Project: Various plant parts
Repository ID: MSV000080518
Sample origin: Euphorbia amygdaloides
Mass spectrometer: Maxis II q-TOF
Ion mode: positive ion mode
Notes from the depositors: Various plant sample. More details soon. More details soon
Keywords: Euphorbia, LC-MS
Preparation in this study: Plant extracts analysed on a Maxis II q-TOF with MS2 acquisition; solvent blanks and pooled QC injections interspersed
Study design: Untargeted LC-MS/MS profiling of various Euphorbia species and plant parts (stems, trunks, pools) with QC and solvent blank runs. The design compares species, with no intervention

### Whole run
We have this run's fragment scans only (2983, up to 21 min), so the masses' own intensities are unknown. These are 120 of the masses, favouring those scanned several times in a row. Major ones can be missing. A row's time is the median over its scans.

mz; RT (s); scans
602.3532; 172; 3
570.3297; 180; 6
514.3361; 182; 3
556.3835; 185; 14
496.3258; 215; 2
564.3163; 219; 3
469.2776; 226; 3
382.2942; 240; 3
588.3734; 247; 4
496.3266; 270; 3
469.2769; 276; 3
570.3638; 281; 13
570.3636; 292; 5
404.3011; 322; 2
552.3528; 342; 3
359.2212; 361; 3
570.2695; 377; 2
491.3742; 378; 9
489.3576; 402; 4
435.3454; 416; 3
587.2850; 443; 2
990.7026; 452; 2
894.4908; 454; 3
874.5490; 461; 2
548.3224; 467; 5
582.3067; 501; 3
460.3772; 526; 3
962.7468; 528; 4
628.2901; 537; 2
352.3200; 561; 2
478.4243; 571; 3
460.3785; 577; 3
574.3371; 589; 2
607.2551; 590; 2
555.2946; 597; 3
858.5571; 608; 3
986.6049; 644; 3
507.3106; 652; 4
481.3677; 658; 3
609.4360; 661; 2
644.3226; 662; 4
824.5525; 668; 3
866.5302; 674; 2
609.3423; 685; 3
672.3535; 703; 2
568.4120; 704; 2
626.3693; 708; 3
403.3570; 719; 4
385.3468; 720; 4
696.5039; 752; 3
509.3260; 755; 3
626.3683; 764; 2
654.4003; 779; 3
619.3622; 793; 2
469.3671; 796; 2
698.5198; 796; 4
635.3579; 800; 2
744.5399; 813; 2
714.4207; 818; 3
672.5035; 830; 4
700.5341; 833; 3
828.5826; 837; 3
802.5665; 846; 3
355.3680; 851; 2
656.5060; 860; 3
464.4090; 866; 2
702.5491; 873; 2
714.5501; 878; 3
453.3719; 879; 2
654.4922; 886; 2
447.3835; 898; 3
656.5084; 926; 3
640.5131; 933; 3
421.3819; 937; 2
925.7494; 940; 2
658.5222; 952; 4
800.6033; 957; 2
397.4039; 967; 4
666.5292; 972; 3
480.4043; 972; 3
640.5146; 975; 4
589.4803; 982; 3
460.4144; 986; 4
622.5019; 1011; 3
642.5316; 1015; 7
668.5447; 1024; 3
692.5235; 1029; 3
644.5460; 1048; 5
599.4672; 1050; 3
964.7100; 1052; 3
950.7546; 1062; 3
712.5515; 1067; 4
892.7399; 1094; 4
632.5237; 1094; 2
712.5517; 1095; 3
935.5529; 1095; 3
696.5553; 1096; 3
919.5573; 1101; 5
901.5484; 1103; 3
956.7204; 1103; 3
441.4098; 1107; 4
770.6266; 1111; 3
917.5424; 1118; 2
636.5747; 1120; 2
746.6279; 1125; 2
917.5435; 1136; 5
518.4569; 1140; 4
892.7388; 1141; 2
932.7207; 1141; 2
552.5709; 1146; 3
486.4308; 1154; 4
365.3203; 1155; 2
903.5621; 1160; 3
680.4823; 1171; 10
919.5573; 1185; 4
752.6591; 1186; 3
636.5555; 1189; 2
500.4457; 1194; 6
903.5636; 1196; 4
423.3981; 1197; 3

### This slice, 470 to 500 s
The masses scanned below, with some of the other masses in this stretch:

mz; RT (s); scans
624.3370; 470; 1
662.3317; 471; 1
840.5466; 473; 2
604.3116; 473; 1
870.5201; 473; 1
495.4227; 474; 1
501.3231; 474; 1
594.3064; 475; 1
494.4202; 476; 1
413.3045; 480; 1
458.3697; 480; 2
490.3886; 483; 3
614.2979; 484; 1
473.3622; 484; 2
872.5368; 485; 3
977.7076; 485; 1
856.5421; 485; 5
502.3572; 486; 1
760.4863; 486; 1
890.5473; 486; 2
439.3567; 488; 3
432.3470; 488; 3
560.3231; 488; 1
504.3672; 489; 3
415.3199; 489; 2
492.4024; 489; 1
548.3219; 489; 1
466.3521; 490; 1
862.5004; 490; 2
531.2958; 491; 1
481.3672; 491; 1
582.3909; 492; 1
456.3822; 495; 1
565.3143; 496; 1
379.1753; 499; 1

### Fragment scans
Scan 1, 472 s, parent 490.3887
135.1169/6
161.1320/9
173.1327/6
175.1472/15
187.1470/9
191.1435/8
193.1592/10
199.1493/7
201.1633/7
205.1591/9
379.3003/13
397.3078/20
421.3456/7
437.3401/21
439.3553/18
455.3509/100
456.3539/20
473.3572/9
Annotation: Likely formula C30H48O4 ([M+NH4]+, ion C30H52NO4+). Likely class: Prenol lipids.
Peak assignments: 455.3509: C30H47O3+ loss of H2O + NH3; 437.3401: C30H45O2+ loss of 2 H2O + NH3; 397.3078: C27H41O2+; 201.1633: C15H21+; 187.1470: C14H19+; 175.1472: C13H19+; 135.1169: C10H15+

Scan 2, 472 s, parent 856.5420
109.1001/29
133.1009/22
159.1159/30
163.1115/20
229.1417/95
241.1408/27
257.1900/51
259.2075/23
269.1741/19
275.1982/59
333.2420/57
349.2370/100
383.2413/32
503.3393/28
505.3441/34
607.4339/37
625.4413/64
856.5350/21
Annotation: By mass alone: 163.1115 C11H15O+, 159.1159 C12H15+, 109.1001 C8H13+. No confident formula. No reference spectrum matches.

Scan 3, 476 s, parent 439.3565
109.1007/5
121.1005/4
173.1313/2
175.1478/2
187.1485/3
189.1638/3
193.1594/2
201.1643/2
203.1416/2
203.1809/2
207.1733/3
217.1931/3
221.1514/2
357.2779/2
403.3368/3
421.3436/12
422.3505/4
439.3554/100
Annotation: Composition C30H47O2+; not identified further. Likely class: Prenol lipids.
Peak assignments: 439.3554: C30H47O2+ (precursor); 422.3505: C30H46O+•; 421.3436: C30H45O+ loss of H2O; 357.2779: C24H37O2+ loss of C6H10; 221.1514: C14H21O2+; 217.1931: C16H25+; 207.1733: C14H23O+; 203.1416: C14H19O+; 175.1478: C13H19+; 173.1313: C13H17+; 109.1007: C8H13+

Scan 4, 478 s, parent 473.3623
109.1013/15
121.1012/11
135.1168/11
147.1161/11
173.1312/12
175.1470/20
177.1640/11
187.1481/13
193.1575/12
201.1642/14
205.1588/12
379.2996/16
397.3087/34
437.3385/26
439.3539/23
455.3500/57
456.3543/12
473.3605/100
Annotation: Composition C30H49O4+; not identified further. Likely class: Prenol lipids.
Peak assignments: 473.3605: C30H49O4+ (precursor); 455.3500: C30H47O3+ loss of H2O; 437.3385: C30H45O2+ loss of 2 H2O; 397.3087: C27H41O2+ loss of C3H8O2; 193.1575: C13H21O+; 187.1481: C14H19+; 175.1470: C13H19+; 173.1312: C13H17+; 147.1161: C11H15+; 135.1168: C10H15+; 109.1013: C8H13+

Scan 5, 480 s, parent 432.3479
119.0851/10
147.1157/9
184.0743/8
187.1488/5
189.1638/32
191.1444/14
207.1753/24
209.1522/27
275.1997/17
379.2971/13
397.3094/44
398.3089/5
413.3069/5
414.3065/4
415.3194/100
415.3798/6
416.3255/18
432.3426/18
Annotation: Likely formula C27H42O3 ([M+NH4]+, ion C27H46NO3+).
Peak assignments: 432.3426: C27H46NO3+ (precursor); 415.3194: C27H43O3+ loss of NH3; 397.3094: C27H41O2+ loss of H2O + NH3; 379.2971: C27H39O+ loss of 2 H2O + NH3; 275.1997: C18H27O2+; 209.1522: C13H21O2+; 147.1157: C11H15+; 119.0851: C9H11+

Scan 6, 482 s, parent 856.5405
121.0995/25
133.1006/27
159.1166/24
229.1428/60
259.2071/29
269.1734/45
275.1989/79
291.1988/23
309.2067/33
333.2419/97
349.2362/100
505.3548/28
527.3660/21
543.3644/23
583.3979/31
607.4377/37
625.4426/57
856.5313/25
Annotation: By mass alone: 159.1166 C12H15+. No confident formula. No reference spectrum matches.

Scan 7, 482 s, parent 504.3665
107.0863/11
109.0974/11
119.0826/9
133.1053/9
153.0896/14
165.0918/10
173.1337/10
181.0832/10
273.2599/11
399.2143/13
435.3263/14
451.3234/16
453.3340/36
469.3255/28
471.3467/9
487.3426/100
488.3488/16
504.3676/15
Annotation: Best ion formula, uncertain: C30H50NO5+.

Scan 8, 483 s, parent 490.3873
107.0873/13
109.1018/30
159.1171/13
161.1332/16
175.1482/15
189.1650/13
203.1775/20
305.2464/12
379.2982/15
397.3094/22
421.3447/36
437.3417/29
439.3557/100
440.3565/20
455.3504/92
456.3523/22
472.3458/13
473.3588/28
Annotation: Likely formula C30H48O4 ([M+NH4]+, ion C30H52NO4+).

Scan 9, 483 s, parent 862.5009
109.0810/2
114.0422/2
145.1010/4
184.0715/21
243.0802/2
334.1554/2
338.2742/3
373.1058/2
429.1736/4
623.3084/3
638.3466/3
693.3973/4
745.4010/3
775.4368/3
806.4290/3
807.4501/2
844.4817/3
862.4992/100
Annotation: By mass alone: 145.1010 C11H13+. No confident formula. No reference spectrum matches.

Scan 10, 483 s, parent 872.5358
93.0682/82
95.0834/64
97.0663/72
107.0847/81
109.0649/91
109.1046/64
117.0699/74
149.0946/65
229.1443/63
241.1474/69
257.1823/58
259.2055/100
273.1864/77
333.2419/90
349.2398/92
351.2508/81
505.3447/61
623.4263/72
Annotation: Best ion formula, uncertain: C45H78NO15+.

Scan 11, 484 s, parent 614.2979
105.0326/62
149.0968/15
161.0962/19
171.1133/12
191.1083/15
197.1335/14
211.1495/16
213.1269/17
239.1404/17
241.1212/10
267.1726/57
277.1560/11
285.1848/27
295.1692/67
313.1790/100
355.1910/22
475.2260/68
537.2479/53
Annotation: Composition C33H44NO10+; not identified further.
Peak assignments: 537.2479: C31H37O8+ loss of C2H7NO2; 355.1910: C25H25NO+•; 313.1790: C20H25O3+; 277.1560: C20H21O+; 267.1726: C19H23O+; 241.1212: C16H17O2+; 213.1269: C15H17O+; 161.0962: C11H13O+; 105.0326: C7H5O+

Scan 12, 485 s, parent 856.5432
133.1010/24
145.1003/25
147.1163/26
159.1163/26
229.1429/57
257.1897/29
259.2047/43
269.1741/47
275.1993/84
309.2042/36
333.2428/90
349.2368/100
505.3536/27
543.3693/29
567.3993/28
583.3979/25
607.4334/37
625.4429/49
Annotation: By mass alone: 159.1163 C12H15+, 147.1163 C11H15+, 145.1003 C11H13+. No confident formula. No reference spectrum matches.

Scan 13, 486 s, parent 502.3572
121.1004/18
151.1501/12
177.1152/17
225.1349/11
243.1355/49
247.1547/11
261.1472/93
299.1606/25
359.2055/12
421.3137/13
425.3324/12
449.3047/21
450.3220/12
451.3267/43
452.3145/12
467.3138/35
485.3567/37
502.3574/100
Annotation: No confident formula. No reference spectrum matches.

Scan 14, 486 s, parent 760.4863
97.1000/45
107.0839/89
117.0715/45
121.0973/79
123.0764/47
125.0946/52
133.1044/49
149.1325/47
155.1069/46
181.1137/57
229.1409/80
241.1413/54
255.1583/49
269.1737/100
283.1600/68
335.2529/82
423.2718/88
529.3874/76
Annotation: Best ion formula, uncertain: C39H70NO13+. This scan alone may not settle the call.

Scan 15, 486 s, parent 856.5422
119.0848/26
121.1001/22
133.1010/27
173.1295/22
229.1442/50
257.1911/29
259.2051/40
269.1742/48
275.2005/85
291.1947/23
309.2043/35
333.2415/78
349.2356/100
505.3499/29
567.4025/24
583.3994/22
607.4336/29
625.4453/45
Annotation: By mass alone: 119.0848 C9H11+. No confident formula. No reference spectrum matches.

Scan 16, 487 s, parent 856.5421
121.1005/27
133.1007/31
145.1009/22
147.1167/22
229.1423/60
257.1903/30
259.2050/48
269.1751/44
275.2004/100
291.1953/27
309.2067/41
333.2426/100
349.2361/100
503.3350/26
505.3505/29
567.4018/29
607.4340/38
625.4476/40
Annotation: By mass alone: 147.1167 C11H15+, 145.1009 C11H13+. No confident formula. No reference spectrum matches.

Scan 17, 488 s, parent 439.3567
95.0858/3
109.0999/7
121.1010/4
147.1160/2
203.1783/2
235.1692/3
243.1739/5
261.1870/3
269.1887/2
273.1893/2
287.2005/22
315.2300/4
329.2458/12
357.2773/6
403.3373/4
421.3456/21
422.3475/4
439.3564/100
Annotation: Composition C30H47O2+; not identified further.
Peak assignments: 439.3564: C30H47O2+ (precursor); 421.3456: C30H45O+ loss of H2O; 357.2773: C24H37O2+ loss of C6H10; 329.2458: C22H33O2+; 315.2300: C21H31O2+; 269.1887: C19H25O+; 243.1739: C17H23O+; 203.1783: C15H23+; 147.1160: C11H15+; 109.0999: C8H13+; 95.0858: C7H11+

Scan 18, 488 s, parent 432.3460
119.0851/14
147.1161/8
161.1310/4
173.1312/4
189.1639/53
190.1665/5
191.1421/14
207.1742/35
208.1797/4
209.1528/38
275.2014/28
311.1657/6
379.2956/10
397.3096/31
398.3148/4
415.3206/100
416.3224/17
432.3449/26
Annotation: Likely formula C27H42O3 ([M+NH4]+, ion C27H46NO3+).

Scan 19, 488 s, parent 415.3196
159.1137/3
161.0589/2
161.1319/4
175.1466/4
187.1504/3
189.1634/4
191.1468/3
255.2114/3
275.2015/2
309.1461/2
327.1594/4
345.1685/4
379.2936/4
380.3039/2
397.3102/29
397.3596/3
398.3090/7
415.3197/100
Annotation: Composition C27H43O3+; not identified further.

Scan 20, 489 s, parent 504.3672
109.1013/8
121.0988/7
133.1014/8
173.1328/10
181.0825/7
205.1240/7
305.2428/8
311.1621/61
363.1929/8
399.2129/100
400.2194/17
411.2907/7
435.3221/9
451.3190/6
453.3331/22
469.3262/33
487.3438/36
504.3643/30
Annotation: Best ion formula, uncertain: C30H50NO5+. Some main peaks are unassigned, so the spectrum may be mixed.

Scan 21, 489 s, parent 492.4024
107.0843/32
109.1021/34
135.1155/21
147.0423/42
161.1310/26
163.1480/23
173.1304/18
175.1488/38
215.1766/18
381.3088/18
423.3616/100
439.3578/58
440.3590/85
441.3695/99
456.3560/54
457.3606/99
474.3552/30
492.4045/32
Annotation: Composition C30H54NO4+; not identified further. This scan alone may not settle the call.

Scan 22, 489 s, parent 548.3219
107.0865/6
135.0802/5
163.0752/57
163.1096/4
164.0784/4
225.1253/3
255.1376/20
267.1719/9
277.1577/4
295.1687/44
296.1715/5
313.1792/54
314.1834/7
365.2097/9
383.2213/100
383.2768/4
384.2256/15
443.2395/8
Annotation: Best ion formula, uncertain: C30H46NO8+.
Peak assignments: 443.2395: C26H35O6+; 383.2213: C24H31O4+; 313.1792: C20H25O3+; 295.1687: C20H23O2+; 277.1577: C20H21O+; 267.1719: C19H23O+; 255.1376: C17H19O2+; 163.0752: C10H11O2+; 135.0802: C9H11O+

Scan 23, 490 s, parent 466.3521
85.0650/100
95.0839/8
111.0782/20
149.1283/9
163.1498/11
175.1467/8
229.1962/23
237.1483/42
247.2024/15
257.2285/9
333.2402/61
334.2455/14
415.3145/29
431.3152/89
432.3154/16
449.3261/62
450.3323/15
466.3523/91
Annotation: Best ion formula, uncertain: C27H48NO5+.
Peak assignments: 466.3523: C27H48NO5+ (precursor); 431.3152: C27H43O4+ loss of H2O + NH3; 333.2402: C21H33O3+; 237.1483: C14H21O3+; 175.1467: C13H19+; 85.0650: C5H9O+

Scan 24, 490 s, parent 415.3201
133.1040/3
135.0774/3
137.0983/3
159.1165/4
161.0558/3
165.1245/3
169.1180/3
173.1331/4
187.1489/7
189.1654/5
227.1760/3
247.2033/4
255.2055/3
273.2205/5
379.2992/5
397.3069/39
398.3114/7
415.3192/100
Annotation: Composition C27H43O3+; not identified further. Likely class: Steroids and steroid derivatives.
Peak assignments: 415.3192: C27H43O3+ (precursor); 397.3069: C27H41O2+ loss of H2O; 379.2992: C27H39O+ loss of 2 H2O; 273.2205: C19H29O+; 247.2033: C17H27O+; 159.1165: C12H15+

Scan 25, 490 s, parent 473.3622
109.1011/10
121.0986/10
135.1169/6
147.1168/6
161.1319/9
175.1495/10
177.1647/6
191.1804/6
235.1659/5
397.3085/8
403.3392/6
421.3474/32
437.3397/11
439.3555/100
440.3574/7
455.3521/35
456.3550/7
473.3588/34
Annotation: Composition C30H49O4+; not identified further. This scan alone may not settle the call.

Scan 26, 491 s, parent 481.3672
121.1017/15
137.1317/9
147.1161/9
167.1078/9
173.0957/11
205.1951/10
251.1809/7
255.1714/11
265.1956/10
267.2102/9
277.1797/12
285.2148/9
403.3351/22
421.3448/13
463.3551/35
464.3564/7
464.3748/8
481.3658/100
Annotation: Best ion formula, uncertain: C32H49O3+. May be an in-source fragment.

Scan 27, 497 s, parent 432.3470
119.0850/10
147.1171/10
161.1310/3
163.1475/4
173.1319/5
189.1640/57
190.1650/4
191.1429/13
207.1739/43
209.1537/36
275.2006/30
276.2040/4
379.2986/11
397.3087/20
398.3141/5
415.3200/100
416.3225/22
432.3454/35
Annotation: Likely formula C27H42O3 ([M+NH4]+, ion C27H46NO3+).
Peak assignments: 432.3454: C27H46NO3+ (precursor); 415.3200: C27H43O3+ loss of NH3; 397.3087: C27H41O2+ loss of H2O + NH3; 379.2986: C27H39O+ loss of 2 H2O + NH3; 207.1739: C14H23O+; 191.1429: C13H19O+; 173.1319: C13H17+; 163.1475: C12H19+; 119.0850: C9H11+

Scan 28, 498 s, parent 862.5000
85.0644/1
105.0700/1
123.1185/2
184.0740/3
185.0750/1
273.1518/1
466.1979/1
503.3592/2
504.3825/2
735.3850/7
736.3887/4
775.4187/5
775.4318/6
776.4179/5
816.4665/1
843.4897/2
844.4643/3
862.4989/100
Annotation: By mass alone: 105.0700 C8H9+, 85.0644 C5H9O+. No confident formula. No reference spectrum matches.

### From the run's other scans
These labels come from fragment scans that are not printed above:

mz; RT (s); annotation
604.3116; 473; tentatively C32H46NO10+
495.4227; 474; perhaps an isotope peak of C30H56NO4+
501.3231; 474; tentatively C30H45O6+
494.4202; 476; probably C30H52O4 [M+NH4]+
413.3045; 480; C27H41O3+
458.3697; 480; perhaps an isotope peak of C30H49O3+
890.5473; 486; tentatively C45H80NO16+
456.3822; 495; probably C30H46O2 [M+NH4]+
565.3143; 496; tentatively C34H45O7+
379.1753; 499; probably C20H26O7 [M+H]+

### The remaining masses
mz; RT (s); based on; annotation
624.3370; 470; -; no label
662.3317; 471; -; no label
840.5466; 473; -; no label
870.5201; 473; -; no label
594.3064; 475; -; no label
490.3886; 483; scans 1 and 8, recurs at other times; probably C30H48O4 [M+NH4]+ (perhaps background, or a peak's tail)
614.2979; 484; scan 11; C33H44NO10+
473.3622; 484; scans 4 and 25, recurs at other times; C30H49O4+ (perhaps background, or a peak's tail)
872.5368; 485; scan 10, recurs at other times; tentatively C45H78NO15+ (perhaps background, or a peak's tail)
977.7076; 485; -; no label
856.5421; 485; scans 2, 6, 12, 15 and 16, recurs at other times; no label (perhaps background, or a peak's tail)
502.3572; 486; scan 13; no label
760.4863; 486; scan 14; tentatively C39H70NO13+
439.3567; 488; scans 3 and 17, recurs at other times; C30H47O2+ (perhaps background, or a peak's tail)
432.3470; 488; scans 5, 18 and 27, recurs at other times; probably C27H42O3 [M+NH4]+ (perhaps background, or a peak's tail)
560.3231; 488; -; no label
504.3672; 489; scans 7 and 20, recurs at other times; tentatively C30H50NO5+ (perhaps background, or a peak's tail)
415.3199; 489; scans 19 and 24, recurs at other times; probably C27H43O3+ (perhaps background, or a peak's tail)
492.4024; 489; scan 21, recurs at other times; probably C30H54NO4+ (perhaps background, or a peak's tail)
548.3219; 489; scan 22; tentatively C30H46NO8+
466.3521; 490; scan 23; tentatively C27H48NO5+
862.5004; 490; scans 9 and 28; no label
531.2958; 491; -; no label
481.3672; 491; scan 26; tentatively C32H49O3+
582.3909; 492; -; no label